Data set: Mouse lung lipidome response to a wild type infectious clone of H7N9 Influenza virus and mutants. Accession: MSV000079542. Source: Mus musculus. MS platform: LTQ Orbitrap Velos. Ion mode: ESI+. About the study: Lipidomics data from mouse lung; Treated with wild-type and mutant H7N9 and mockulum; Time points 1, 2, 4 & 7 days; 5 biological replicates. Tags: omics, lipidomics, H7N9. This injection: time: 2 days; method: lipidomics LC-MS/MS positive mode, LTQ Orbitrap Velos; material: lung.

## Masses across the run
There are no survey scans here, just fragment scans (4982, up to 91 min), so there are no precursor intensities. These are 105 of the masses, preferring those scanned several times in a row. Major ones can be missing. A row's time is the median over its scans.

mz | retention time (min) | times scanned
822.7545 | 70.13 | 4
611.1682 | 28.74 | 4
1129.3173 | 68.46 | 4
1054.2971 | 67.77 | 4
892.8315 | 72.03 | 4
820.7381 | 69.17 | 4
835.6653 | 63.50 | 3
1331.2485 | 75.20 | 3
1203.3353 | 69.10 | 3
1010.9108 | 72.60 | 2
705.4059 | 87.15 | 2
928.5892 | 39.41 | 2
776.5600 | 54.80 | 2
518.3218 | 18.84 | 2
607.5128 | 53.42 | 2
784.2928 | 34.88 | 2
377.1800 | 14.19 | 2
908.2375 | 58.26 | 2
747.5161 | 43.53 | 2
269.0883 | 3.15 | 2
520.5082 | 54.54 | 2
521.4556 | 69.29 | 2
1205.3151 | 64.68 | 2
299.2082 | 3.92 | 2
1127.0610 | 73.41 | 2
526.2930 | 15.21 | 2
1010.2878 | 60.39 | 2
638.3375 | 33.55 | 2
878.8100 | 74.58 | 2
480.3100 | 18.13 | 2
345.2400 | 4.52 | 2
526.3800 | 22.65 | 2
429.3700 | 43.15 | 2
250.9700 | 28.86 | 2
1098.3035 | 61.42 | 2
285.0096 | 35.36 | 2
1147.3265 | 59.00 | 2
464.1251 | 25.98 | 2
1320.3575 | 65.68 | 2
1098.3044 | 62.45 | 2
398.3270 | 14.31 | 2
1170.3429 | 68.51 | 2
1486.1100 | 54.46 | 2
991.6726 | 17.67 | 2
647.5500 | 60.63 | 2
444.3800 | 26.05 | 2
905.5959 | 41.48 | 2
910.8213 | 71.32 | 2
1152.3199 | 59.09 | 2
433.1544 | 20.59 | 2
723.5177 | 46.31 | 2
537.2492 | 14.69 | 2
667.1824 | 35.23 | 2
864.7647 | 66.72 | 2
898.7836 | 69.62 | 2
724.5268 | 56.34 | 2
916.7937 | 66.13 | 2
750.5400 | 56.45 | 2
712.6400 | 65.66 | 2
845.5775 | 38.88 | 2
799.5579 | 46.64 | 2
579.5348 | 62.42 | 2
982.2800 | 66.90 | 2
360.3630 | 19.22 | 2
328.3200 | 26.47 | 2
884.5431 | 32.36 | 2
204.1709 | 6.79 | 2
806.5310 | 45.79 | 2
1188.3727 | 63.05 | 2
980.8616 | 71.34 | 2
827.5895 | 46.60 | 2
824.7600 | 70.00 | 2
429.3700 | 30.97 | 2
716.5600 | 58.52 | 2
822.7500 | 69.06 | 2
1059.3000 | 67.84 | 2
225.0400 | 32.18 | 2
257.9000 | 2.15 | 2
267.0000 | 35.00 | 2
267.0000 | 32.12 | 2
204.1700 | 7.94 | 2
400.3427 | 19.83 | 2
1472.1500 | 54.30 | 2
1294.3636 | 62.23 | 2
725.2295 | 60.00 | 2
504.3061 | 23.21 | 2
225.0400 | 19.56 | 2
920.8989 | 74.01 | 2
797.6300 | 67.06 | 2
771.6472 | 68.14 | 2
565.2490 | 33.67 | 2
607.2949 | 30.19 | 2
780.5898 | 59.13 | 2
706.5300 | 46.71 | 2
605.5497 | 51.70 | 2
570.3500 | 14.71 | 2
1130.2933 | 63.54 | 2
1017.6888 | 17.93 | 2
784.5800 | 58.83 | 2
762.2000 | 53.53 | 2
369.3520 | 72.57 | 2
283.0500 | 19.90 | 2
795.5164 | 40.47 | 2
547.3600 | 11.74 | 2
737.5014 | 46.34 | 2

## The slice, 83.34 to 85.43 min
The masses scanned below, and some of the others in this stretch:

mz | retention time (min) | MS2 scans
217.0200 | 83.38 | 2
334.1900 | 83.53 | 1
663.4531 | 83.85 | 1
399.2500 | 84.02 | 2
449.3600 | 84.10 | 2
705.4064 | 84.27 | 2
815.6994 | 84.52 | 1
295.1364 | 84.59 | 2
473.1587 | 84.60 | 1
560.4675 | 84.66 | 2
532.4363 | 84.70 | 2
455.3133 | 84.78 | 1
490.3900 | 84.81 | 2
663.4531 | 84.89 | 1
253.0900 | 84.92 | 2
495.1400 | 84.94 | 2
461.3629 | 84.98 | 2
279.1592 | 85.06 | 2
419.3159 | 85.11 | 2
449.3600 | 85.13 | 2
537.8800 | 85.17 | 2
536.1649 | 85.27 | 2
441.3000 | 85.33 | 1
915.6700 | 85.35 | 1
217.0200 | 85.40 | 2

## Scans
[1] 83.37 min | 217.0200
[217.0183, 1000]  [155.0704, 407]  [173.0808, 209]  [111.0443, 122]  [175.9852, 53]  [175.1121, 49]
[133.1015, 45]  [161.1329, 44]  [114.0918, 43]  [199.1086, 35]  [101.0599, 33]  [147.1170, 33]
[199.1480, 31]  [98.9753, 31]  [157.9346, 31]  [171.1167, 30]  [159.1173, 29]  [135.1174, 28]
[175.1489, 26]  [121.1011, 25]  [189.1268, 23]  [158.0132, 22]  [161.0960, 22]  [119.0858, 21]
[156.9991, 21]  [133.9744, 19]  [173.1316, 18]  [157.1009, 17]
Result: No annotation.

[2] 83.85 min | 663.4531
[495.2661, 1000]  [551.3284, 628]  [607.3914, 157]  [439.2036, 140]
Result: Tris(2,4-di-tert-butylphenyl)phosphate, C42H63O4P, [M+H]+, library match (level 2). SMILES CC(C)(C)c1ccc(OP(=O)(Oc2ccc(C(C)(C)C)cc2C(C)(C)C)Oc2ccc(C(C)(C)C)cc2C(C)(C)C)c(C(C)(C)C)c1. Compound class: Organic acids and derivatives > Organic phosphoric acids and derivatives.
Assigned peaks:
  439.2036: C26H32O4P+
  495.2661: C30H40O4P+
  551.3284: C34H48O4P+
  607.3914: C38H56O4P+ loss of C4H8

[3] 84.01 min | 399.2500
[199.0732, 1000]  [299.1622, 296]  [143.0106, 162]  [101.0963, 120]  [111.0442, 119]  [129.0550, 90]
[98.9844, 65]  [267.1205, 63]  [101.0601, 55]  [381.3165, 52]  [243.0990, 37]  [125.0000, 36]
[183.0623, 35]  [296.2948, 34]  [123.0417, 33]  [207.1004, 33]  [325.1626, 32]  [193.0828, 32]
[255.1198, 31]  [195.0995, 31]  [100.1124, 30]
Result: C18H39O7P, [M+H]+: Tri(butoxyethyl)phosphate or an isomer (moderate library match). CCCCOCCOP(=O)(OCCOCCCC)OCCOCCCC. (Organic acids and derivatives > Organic phosphoric acids and derivatives).
Assigned peaks:
  98.9844: H4O4P+
  101.0963: C6H13O+
  125.0000: C2H6O4P+
  143.0106: C2H8O5P+
  199.0732: C6H16O5P+
  243.0990: C8H20O6P+
  299.1622: C12H28O6P+

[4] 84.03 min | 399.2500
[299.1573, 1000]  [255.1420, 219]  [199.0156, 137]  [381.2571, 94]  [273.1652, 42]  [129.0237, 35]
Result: Tentative composition C18H40O7P+. Some main peaks are unassigned, so the spectrum may be mixed.

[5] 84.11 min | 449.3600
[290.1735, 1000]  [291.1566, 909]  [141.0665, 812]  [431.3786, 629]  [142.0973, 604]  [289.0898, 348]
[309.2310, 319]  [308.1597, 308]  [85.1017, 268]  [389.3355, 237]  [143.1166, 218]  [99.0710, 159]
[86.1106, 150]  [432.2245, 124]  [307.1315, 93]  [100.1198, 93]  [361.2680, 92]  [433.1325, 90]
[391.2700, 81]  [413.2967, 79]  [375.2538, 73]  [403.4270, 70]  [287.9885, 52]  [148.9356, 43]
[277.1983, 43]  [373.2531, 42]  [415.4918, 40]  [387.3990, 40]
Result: By mass alone: 142.0973 C6H12N3O+, 85.1017 C6H13+.

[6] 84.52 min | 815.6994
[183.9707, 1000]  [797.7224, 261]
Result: Tentative composition C47H96N2O6P+. This scan alone may not settle the call. Some main peaks are unassigned, so the spectrum may be mixed.

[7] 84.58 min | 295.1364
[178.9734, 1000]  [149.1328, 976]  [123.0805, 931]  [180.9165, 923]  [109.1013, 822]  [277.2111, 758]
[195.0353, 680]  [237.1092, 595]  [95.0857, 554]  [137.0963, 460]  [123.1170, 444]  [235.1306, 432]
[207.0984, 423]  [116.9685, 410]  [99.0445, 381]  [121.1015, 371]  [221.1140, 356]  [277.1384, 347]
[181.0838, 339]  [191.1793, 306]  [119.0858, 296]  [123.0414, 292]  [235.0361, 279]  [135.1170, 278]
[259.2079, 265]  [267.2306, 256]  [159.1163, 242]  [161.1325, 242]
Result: Reads as siloxane background ion. This scan alone may not settle the call.

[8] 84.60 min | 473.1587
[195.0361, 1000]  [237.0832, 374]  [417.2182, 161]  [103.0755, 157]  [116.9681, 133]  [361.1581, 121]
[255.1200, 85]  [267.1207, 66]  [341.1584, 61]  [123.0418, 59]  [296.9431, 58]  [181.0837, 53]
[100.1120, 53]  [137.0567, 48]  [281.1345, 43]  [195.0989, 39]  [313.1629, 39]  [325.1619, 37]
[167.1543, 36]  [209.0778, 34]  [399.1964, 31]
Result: By mass alone: 103.0755 C5H11O2+, 100.1120 C6H14N+.

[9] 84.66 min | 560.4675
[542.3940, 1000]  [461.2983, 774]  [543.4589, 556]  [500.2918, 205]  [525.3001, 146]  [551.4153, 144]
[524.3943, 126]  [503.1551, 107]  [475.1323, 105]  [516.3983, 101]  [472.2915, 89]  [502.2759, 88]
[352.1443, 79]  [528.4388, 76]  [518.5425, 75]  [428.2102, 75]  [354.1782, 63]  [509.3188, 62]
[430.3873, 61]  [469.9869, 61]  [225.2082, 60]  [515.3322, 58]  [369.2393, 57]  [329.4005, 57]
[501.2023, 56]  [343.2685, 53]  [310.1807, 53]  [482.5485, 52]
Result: Tentative composition C35H62NO4+. This scan alone may not settle the call. Some main peaks are unassigned, so the spectrum may be mixed.

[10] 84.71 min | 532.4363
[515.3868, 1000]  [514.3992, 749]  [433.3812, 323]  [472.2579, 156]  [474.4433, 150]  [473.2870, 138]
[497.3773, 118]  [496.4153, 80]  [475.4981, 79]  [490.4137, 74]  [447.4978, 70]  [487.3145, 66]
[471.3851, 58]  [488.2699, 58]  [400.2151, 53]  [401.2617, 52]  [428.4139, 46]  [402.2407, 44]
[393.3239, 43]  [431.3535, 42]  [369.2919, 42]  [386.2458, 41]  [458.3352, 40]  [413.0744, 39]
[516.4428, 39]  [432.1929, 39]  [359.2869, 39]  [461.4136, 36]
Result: Tentative composition C33H58NO4+. This scan alone may not settle the call.

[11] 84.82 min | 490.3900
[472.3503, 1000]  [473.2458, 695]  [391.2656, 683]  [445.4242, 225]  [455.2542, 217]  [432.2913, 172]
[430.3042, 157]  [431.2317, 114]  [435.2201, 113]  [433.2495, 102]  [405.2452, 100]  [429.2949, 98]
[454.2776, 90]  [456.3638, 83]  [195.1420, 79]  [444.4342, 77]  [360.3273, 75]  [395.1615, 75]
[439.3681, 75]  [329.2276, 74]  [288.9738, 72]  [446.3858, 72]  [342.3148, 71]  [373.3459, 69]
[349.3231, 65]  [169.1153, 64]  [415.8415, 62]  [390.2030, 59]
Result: Tentative composition C30H52NO4+. This scan alone may not settle the call.

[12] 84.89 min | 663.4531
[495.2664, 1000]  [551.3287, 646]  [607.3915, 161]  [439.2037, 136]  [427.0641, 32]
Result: [M+H]+ of C42H63O4P, probably Tris(2,4-di-tert-butylphenyl)phosphate, CC(C)(C)c1ccc(OP(=O)(Oc2ccc(C(C)(C)C)cc2C(C)(C)C)Oc2ccc(C(C)(C)C)cc2C(C)(C)C)c(C(C)(C)C)c1. Class: Organic phosphoric acids and derivatives.
Assigned peaks:
  439.2037: C26H32O4P+
  495.2664: C30H40O4P+
  551.3287: C34H48O4P+
  607.3915: C38H56O4P+ loss of C4H8
Chance of each structure for C42H63O4P [M+H]+:
  Tris(2,4-di-tert-butylphenyl)phosphate, CC(C)(C)c1ccc(OP(=O)(Oc2ccc(C(C)(C)C)cc2C(C)(C)C)Oc2ccc(C(C)(C)C)cc2C(C)(C)C)c(C(C)(C)C)c1 80%
  tris(3,5-ditert-butylphenyl) phosphate, CC(C)(C)c1cc(OP(=O)(Oc2cc(C(C)(C)C)cc(C(C)(C)C)c2)Oc2cc(C(C)(C)C)cc(C(C)(C)C)c2)cc(C(C)(C)C)c1 4%
  something else 16%

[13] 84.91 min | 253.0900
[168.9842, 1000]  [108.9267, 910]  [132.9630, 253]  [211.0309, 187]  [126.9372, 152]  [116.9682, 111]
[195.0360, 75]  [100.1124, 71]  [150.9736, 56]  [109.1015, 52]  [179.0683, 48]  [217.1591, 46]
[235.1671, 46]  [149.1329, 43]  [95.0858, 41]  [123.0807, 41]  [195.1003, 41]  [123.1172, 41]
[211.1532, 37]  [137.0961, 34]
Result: By mass alone: 109.1015 C8H13+.

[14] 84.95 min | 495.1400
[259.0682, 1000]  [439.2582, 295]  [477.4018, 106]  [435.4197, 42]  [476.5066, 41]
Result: Formula candidates: C25H23N2O9+, score 0.12.

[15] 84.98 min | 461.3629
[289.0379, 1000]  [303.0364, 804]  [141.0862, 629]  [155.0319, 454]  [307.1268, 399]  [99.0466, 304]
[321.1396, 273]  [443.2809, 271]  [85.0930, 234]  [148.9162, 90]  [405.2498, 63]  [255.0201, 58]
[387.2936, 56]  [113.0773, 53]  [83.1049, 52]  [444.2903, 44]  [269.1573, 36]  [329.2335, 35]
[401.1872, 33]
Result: The ion is C29H49O4+. This scan alone may not settle the call. Some main peaks are unassigned, so the spectrum may be mixed.

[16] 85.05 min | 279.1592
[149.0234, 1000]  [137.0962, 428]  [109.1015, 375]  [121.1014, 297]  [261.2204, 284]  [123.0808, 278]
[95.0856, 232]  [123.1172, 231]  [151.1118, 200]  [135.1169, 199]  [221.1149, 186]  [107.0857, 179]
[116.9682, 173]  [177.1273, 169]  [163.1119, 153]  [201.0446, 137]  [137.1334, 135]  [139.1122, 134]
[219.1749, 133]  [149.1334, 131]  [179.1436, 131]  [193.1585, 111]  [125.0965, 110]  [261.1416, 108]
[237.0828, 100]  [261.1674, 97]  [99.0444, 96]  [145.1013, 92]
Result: Likely formula C16H22O4 ([M+H]+, ion C16H23O4+). Class: Benzene and substituted derivatives.
Assigned peaks:
  95.0856: C7H11+
  99.0444: C5H7O2+
  107.0857: C8H11+
  109.1015: C8H13+
  121.1014: C9H13+
  123.0808: C8H11O+
  123.1172: C9H15+
  125.0965: C8H13O+
  135.1169: C10H15+
  137.0962: C9H13O+
  137.1334: C10H17+
  139.1122: C9H15O+
  145.1013: C11H13+
  149.0234: C8H5O3+
  149.1334: C11H17+
  151.1118: C10H15O+
  163.1119: C11H15O+
  177.1273: C12H17O+
  179.1436: C12H19O+
  193.1585: C13H21O+ loss of C3H2O3
Chance of each structure for C16H22O4 [M+H]+:
  Dibutyl phthalate, CCCCOC(=O)c1ccccc1C(=O)OCCCC 20%
  Diisobutyl phthalate, CC(C)COC(=O)c1ccccc1C(=O)OCC(C)C 7%
  MEHP, CCCCC(CC)COC(=O)c1ccccc1C(=O)O 6%
  Octyl hydrogen phthalate, CCCCCCCCOC(=O)c1ccccc1C(=O)O 4%
  something else 63%

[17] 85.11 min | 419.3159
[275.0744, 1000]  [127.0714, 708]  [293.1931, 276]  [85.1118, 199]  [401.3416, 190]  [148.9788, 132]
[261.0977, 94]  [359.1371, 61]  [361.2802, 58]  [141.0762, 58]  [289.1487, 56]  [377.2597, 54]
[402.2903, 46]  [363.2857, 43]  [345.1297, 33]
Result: Tentative composition C26H43O4+. This scan alone may not settle the call. Some main peaks are unassigned, so the spectrum may be mixed.

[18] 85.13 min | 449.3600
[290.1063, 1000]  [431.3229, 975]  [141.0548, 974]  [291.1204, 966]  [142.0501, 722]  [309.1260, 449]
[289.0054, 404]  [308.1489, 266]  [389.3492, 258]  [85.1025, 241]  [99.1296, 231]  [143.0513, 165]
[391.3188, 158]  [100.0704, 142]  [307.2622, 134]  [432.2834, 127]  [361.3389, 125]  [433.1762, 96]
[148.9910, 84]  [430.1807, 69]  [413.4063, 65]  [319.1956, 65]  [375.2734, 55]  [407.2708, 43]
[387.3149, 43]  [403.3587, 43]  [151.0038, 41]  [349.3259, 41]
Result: By mass alone: 142.0501 C6H8NO3+, 141.0548 C7H9O3+.

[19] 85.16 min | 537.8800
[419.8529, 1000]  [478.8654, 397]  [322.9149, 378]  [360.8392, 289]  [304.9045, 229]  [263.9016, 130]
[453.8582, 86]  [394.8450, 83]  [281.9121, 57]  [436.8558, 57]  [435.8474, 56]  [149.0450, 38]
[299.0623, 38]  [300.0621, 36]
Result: Reads as inorganic or metal-containing ion.

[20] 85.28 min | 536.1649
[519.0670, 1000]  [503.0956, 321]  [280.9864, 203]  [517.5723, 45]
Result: Reads as siloxane background ion. This scan alone may not settle the call.

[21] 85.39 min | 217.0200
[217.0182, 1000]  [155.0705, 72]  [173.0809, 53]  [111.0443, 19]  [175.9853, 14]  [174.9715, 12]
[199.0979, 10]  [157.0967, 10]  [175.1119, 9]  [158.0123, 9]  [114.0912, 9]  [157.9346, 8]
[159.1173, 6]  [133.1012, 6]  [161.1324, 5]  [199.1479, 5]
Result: Unassigned.

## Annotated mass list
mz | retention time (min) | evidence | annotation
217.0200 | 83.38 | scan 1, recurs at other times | unassigned (perhaps background, or a peak's tail)
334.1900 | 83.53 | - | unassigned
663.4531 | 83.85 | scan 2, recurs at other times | putatively Tris(2,4-di-tert-butylphenyl)phosphate, C42H63O4P [M+H]+, usually a lab contaminant (perhaps background, or a peak's tail)
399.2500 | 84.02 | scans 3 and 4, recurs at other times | tentatively Tri(butoxyethyl)phosphate or an isomer, C18H39O7P [M+H]+, usually a lab contaminant (perhaps background, or a peak's tail)
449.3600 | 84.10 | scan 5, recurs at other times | unassigned (perhaps background, or a peak's tail)
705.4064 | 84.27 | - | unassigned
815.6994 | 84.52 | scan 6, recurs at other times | tentatively C47H96N2O6P+ (the spectrum may be mixed) (perhaps background, or a peak's tail)
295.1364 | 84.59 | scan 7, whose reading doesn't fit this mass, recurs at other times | unassigned (perhaps background, or a peak's tail)
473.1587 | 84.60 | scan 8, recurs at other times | unassigned (perhaps background, or a peak's tail)
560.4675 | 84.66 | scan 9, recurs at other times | tentatively C35H62NO4+ (the spectrum may be mixed) (perhaps background, or a peak's tail)
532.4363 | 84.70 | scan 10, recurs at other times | tentatively C33H58NO4+ (perhaps background, or a peak's tail)
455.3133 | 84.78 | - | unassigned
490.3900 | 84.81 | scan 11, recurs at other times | tentatively C30H52NO4+ (perhaps background, or a peak's tail)
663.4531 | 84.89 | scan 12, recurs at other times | likely Tris(2,4-di-tert-butylphenyl)phosphate, C42H63O4P [M+H]+, usually a lab contaminant (perhaps background, or a peak's tail)
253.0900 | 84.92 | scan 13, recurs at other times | unassigned (perhaps background, or a peak's tail)
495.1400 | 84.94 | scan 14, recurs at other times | unassigned (perhaps background, or a peak's tail)
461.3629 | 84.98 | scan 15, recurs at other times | probably C29H49O4+ (the spectrum may be mixed) (perhaps background, or a peak's tail)
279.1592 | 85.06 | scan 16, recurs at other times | probably C16H22O4 [M+H]+ (perhaps background, or a peak's tail)
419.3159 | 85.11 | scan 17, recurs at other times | tentatively C26H43O4+ (the spectrum may be mixed) (perhaps background, or a peak's tail)
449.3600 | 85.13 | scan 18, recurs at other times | unassigned (perhaps background, or a peak's tail)
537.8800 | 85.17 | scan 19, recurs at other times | probably an inorganic or metal-containing ion (perhaps background, or a peak's tail)
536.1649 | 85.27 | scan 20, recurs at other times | probably a siloxane background ion (perhaps background, or a peak's tail)
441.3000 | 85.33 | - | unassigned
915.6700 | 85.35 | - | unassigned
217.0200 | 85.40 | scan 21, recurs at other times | unassigned (perhaps background, or a peak's tail)